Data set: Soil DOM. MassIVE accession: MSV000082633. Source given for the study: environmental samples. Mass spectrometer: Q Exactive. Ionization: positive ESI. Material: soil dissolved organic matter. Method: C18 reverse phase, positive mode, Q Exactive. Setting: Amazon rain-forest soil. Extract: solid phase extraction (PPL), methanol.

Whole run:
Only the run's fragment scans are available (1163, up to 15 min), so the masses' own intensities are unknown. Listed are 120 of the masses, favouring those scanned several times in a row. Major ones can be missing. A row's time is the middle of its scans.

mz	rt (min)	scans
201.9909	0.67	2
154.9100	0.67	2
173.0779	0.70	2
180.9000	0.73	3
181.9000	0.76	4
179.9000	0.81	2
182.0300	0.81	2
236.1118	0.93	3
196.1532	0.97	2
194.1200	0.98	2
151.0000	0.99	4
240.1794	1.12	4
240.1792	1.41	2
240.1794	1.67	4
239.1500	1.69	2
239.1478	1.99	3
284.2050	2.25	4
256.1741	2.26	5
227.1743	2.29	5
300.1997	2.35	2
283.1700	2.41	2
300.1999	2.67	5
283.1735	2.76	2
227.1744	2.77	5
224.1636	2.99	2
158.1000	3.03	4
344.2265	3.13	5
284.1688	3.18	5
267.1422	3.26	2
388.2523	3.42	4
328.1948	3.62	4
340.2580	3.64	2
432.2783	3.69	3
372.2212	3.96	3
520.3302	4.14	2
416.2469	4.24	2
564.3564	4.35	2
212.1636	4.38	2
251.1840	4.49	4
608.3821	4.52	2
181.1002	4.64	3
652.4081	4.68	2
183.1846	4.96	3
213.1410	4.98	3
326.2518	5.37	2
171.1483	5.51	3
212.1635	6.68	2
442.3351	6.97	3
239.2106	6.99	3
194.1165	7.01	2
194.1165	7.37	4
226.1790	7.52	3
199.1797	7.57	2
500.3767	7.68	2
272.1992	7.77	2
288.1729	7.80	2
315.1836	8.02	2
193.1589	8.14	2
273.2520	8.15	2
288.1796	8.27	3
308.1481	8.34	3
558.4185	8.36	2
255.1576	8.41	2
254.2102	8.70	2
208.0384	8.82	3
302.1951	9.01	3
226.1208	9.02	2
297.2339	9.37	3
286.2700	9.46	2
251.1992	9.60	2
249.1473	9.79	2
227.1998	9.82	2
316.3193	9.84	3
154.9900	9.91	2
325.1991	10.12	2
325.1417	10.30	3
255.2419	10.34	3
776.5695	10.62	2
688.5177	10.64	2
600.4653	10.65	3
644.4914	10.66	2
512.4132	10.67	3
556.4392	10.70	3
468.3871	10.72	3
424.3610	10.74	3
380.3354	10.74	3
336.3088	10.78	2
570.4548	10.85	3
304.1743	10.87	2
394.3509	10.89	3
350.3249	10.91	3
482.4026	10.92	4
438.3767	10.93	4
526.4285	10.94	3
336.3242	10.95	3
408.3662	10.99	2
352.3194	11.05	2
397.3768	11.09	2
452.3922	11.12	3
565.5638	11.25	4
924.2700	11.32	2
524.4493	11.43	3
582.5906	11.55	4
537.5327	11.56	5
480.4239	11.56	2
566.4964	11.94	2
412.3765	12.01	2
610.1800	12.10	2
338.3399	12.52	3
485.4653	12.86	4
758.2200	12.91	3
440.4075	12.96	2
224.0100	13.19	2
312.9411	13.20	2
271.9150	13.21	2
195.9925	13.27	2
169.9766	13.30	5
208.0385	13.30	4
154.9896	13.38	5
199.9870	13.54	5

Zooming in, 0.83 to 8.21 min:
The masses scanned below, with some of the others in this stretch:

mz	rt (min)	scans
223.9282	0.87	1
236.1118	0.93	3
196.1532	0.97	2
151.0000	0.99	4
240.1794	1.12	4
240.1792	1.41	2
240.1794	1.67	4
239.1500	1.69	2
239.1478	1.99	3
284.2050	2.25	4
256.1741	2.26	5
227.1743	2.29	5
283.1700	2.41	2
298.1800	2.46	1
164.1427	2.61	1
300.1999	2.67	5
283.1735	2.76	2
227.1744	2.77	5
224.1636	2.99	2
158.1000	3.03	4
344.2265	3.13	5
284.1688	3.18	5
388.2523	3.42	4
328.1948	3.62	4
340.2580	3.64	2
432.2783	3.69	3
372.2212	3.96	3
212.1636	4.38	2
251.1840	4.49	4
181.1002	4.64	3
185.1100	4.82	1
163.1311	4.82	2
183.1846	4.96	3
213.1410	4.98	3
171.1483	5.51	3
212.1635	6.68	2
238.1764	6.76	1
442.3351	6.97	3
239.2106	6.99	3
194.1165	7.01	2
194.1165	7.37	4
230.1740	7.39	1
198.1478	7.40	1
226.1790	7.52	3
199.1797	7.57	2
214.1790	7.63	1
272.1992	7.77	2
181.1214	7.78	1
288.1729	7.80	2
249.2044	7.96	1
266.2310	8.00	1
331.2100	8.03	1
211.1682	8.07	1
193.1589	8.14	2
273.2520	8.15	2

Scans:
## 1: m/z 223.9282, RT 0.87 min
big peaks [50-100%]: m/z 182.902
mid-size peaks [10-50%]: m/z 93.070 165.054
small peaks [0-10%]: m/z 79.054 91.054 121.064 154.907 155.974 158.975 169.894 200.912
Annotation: Reads as inorganic or metal-containing ion. This scan alone may not settle the call.

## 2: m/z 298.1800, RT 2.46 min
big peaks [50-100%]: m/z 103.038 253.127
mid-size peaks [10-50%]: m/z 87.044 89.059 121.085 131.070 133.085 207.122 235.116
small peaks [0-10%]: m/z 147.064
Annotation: Fragments with one fitting formula: 133.085 C6H13O3+, 121.085 C5H13O3+, 89.059 C4H9O2+, 87.044 C4H7O2+.

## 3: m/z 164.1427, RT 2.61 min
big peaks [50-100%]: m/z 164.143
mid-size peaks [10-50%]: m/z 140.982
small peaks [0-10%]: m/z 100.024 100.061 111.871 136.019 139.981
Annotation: Best ion formula, uncertain: C11H18N+.

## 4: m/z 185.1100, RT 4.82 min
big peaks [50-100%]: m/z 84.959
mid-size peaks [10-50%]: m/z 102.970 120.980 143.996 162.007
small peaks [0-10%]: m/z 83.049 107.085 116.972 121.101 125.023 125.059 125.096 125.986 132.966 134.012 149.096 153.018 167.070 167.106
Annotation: Fragments with one fitting formula: 107.085 C8H11+.

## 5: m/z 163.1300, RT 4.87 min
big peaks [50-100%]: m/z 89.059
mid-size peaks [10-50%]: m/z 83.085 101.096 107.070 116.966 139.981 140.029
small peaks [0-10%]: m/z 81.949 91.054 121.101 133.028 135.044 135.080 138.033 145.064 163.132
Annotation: Fragments with one fitting formula: 89.059 C4H9O2+.

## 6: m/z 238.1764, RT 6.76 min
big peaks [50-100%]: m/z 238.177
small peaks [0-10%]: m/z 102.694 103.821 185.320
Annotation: The ion is C12H25NNaO2+. Another ion of the same compound would help confirm this.

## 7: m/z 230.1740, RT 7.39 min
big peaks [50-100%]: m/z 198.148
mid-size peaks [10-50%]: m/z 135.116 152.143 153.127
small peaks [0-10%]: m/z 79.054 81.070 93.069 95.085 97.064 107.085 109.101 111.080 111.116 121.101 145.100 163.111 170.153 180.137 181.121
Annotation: The ion is C12H24NO3+. Likely class: Fatty Acyls.
Peak assignments: 81.070 = C6H9+ | 93.069 = C7H9+ | 97.064 = C6H9O+ | 107.085 = C8H11+ | 135.116 = C10H15+ | 152.143 = C10H18N+ | 153.127 = C10H17O+ | 163.111 = C11H15O+ | 170.153 = C10H20NO+ | 180.137 = C11H18NO+ | 198.148 = C11H20NO2+

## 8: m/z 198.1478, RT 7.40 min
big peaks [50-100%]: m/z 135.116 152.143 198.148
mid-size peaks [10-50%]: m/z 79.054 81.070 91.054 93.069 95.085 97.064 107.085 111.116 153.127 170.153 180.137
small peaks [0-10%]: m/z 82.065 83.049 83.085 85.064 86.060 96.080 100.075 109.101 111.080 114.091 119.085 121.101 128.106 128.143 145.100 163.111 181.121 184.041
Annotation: The ion is C11H20NO2+.
Peak assignments: 79.054 = C6H7+ | 81.070 = C6H9+ | 83.049 = C5H7O+ | 83.085 = C6H11+ | 86.060 = C4H8NO+ | 91.054 = C7H7+ | 93.069 = C7H9+ | 95.085 = C7H11+ | 97.064 = C6H9O+ | 100.075 = C5H10NO+ | 107.085 = C8H11+ | 109.101 = C8H13+ | 111.080 = C7H11O+ | 111.116 = C8H15+ | 114.091 = C6H12NO+ | 121.101 = C9H13+ | 128.143 = C8H18N+ | 135.116 = C10H15+ | 145.100 = C11H13+ | 152.143 = C10H18N+ | 153.127 = C10H17O+ | 163.111 = C11H15O+ | 170.153 = C10H20NO+ | 180.137 = C11H18NO+ | 181.121 = C11H17O2+ | 198.148 = C11H20NO2+ (precursor)

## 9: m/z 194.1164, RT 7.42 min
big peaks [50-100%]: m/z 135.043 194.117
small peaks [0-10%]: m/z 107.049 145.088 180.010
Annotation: The ion is C11H16NO2+.
Peak assignments: 107.049 = C7H7O+ | 135.043 = C8H7O2+ | 194.117 = C11H16NO2+ (precursor)

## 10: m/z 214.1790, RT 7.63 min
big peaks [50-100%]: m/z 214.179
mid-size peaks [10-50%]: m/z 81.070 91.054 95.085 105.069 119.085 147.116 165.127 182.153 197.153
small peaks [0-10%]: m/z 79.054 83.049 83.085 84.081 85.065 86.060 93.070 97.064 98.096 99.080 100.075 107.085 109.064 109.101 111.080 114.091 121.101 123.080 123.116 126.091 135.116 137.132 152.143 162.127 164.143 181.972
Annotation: The ion is C12H24NO2+.
Peak assignments: 79.054 = C6H7+ | 81.070 = C6H9+ | 83.049 = C5H7O+ | 83.085 = C6H11+ | 84.081 = C5H10N+ | 85.065 = C5H9O+ | 86.060 = C4H8NO+ | 91.054 = C7H7+ | 93.070 = C7H9+ | 95.085 = C7H11+ | 97.064 = C6H9O+ | 99.080 = C6H11O+ | 100.075 = C5H10NO+ | 105.069 = C8H9+ | 107.085 = C8H11+ | 109.064 = C7H9O+ | 109.101 = C8H13+ | 111.080 = C7H11O+ | 114.091 = C6H12NO+ | 119.085 = C9H11+ | 121.101 = C9H13+ | 123.116 = C9H15+ | 135.116 = C10H15+ | 137.132 = C10H17+ | 147.116 = C11H15+ | 162.127 = C11H16N+ | 164.143 = C11H18N+ | 165.127 = C11H17O+ | 182.153 = C11H20NO+ | 197.153 = C12H21O2+ | 214.179 = C12H24NO2+ (precursor)

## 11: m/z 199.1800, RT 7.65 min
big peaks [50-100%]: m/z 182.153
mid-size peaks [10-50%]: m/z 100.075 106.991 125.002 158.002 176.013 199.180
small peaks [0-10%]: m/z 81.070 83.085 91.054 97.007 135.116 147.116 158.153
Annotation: The ion is C11H23N2O+.
Peak assignments: 100.075 = C5H10NO+ | 182.153 = C11H20NO+ | 199.180 = C11H23N2O+ (precursor)

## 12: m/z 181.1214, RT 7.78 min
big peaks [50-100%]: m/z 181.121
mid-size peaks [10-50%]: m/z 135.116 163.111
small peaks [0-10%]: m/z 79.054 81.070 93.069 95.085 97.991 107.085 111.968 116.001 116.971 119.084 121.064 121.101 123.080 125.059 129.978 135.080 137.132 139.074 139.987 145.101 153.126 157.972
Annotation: Dihydroactinidiolide, C11H16O2, [M+H]+, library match (level 2). SMILES CC1(C)CCCC2(C)OC(=O)C=C12.
Peak assignments: 81.070 = C6H9+ | 93.069 = C7H9+ | 95.085 = C7H11+ | 107.085 = C8H11+ | 119.084 = C9H11+ | 121.101 = C9H13+ | 123.080 = C8H11O+ | 125.059 = C7H9O2+ | 135.116 = C10H15+ | 137.132 = C10H17+ | 139.074 = C8H11O2+ | 145.101 = C11H13+ | 153.126 = C10H17O+ | 163.111 = C11H15O+ | 181.121 = C11H17O2+ (precursor)

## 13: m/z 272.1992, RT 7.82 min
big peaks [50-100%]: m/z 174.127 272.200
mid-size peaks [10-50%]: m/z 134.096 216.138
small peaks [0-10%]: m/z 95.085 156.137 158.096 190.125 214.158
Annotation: Likely formula C18H25NO ([M+H]+, ion C18H26NO+).
Peak assignments: 95.085 = C7H11+ | 134.096 = C9H12N+ | 156.137 = C9H18NO+ | 158.096 = C11H12N+ | 174.127 = C12H16N+ | 214.158 = C15H20N+ | 216.138 = C14H18NO+ | 272.200 = C18H26NO+ (precursor)

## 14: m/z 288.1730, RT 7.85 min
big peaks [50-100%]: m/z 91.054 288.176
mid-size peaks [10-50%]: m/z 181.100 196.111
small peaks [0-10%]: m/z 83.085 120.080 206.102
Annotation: Ranked ion formulas (unconfirmed): C21H22N+ 0.88; C13H26N3O2S+ 0.12. If right, neutral C21H21N, [M+H]+. If C21H22N+: fragments: 196.111 C14H14N+, 181.100 C14H13+, 120.080 C8H10N+, 91.054 C7H7+. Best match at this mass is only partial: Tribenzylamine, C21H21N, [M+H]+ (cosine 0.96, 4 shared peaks).

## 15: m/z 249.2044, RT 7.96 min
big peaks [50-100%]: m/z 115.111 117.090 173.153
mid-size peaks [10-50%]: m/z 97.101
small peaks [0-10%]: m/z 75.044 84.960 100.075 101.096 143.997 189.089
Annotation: The ion is C13H29O4+. Likely class: Organooxygen compounds.
Peak assignments: 97.101 = C7H13+ | 101.096 = C6H13O+ | 115.111 = C7H15O+ | 117.090 = C6H13O2+ | 173.153 = C10H21O2+

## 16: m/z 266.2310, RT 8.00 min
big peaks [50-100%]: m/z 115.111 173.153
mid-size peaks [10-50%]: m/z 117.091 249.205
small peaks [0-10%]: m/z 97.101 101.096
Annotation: [M+NH4]+ of C13H28O4, probably Tri(propylene glycol) butyl ether, CCCCOCC(C)OCC(C)OCC(C)O.
Possible structures for C13H28O4 [M+NH4]+ (probability): 0.71 Tri(propylene glycol) butyl ether, CCCCOCC(C)OCC(C)OCC(C)O | 0.08 3-[3-(3-butoxypropoxy)propoxy]propan-1-ol, CCCCOCCCOCCCOCCCO | 0.21 not listed
Peak assignments: 115.111 = C7H15O+ (piece *C(C)COCCCC) | 117.091 = C6H13O2+ (piece *CC(C)OCC(C)O) | 173.153 = C10H21O2+ (piece *C(C)COC(C)COCCCC) | 249.205 = C13H29O4+

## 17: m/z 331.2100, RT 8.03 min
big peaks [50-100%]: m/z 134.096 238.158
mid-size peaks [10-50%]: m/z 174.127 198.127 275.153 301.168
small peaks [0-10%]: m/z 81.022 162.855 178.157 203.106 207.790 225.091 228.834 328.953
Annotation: Fragments with one fitting formula: 174.127 C12H16N+, 134.096 C9H12N+.

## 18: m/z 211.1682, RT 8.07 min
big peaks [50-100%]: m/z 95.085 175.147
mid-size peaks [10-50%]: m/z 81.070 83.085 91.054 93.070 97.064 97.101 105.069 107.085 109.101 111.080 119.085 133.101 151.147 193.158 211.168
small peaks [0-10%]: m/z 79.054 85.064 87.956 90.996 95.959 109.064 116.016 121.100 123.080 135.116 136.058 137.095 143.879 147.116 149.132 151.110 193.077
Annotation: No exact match. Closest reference: 3-hydroxylauric acid, CCCCCCCCCC(O)CC(=O)O ([M+H-H2O]+ 199.1693), shifted by +12.0000 (+C). Ion formula C13H23O2+. Treat the relationship as a lead only.
Peak assignments: 79.054 = C6H7+ | 81.070 = C6H9+ | 83.085 = C6H11+ | 85.064 = C5H9O+ | 91.054 = C7H7+ | 93.070 = C7H9+ | 95.085 = C7H11+ | 97.064 = C6H9O+ | 97.101 = C7H13+ | 105.069 = C8H9+ | 107.085 = C8H11+ | 109.064 = C7H9O+ | 109.101 = C8H13+ | 111.080 = C7H11O+ | 121.100 = C9H13+ | 123.080 = C8H11O+ | 133.101 = C10H13+ | 135.116 = C10H15+ | 137.095 = C9H13O+ | 147.116 = C11H15+ | 149.132 = C11H17+ | 151.147 = C11H19+ | 175.147 = C13H19+ | 193.158 = C13H21O+ | 211.168 = C13H23O2+ (precursor)

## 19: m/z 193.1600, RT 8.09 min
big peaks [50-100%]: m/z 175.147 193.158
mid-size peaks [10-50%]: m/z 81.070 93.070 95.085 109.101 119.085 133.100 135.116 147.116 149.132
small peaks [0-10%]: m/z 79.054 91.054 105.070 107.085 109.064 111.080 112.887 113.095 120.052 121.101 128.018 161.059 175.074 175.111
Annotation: The ion is C13H21O+.
Peak assignments: 81.070 = C6H9+ | 91.054 = C7H7+ | 93.070 = C7H9+ | 95.085 = C7H11+ | 105.070 = C8H9+ | 107.085 = C8H11+ | 109.064 = C7H9O+ | 109.101 = C8H13+ | 111.080 = C7H11O+ | 119.085 = C9H11+ | 121.101 = C9H13+ | 133.100 = C10H13+ | 135.116 = C10H15+ | 147.116 = C11H15+ | 149.132 = C11H17+ | 175.147 = C13H19+ | 193.158 = C13H21O+ (precursor)

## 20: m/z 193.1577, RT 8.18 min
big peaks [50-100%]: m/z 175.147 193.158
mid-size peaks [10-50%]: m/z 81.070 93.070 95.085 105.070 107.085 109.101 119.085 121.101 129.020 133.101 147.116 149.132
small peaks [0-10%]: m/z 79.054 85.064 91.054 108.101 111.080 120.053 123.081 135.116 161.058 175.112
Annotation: The ion is C13H21O+. May be an in-source fragment.
Peak assignments: 79.054 = C6H7+ | 81.070 = C6H9+ | 91.054 = C7H7+ | 93.070 = C7H9+ | 95.085 = C7H11+ | 105.070 = C8H9+ | 107.085 = C8H11+ | 109.101 = C8H13+ | 111.080 = C7H11O+ | 119.085 = C9H11+ | 121.101 = C9H13+ | 133.101 = C10H13+ | 135.116 = C10H15+ | 147.116 = C11H15+ | 149.132 = C11H17+ | 175.147 = C13H19+ | 193.158 = C13H21O+ (precursor)

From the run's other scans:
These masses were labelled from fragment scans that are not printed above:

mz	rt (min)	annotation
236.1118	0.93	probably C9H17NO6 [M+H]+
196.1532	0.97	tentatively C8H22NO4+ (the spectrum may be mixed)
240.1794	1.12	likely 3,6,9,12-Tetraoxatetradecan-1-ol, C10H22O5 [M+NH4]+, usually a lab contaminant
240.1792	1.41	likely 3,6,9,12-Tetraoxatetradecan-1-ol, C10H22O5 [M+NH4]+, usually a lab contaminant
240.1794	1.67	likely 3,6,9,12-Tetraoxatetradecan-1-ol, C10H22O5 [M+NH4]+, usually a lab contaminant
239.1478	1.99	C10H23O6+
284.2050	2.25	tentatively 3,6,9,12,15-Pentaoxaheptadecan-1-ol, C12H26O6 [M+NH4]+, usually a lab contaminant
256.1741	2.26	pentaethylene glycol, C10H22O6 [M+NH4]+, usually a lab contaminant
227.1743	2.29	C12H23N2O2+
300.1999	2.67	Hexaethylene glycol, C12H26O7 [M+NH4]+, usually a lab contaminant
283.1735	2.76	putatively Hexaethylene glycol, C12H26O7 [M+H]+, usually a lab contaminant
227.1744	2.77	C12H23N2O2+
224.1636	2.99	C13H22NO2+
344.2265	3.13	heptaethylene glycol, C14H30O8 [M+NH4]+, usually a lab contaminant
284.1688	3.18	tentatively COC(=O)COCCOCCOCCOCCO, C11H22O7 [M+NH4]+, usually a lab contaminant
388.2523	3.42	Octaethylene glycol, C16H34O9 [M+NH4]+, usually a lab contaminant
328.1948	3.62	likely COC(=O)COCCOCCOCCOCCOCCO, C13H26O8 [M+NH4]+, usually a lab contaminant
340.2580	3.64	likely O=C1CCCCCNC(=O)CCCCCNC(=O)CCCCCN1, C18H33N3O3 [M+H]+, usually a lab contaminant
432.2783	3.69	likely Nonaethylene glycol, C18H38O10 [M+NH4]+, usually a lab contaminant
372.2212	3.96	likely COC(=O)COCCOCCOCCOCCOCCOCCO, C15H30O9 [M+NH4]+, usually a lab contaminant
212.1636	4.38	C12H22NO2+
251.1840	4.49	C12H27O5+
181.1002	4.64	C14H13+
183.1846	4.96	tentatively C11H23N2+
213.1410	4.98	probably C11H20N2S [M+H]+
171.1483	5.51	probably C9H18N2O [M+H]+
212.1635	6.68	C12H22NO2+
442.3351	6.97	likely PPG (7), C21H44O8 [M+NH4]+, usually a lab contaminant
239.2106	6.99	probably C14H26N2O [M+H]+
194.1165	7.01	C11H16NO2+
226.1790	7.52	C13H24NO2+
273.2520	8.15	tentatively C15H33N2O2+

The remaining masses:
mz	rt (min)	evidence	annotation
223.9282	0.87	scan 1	probably an inorganic or metal-containing ion
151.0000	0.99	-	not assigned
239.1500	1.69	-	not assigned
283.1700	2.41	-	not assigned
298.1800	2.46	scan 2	not assigned
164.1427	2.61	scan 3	tentatively C11H18N+
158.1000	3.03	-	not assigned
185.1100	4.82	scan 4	not assigned
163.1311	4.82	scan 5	not assigned
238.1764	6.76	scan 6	probably C12H25NNaO2+
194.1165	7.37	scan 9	C11H16NO2+
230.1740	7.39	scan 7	C12H24NO3+
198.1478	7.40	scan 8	C11H20NO2+
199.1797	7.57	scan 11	C11H23N2O+
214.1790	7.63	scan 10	C12H24NO2+
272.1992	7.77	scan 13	probably C18H25NO [M+H]+
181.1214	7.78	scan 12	putatively Dihydroactinidiolide, C11H16O2 [M+H]+
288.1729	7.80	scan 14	not assigned
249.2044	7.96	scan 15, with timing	probably [M+H]+ of the molecule that gives 266.2310 (likely Tri(propylene glycol) butyl ether), usually a lab contaminant
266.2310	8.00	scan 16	likely Tri(propylene glycol) butyl ether, C13H28O4 [M+NH4]+, usually a lab contaminant
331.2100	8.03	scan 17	not assigned
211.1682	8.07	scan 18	C13H23O2+
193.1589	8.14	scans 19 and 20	C13H21O+

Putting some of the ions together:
- At 8.00 min, 2 masses probably come from one molecule, likely Tri(propylene glycol) butyl ether (C13H28O4), usually a lab contaminant: 266.2310 [M+NH4]+ and 249.2044 [M+H]+.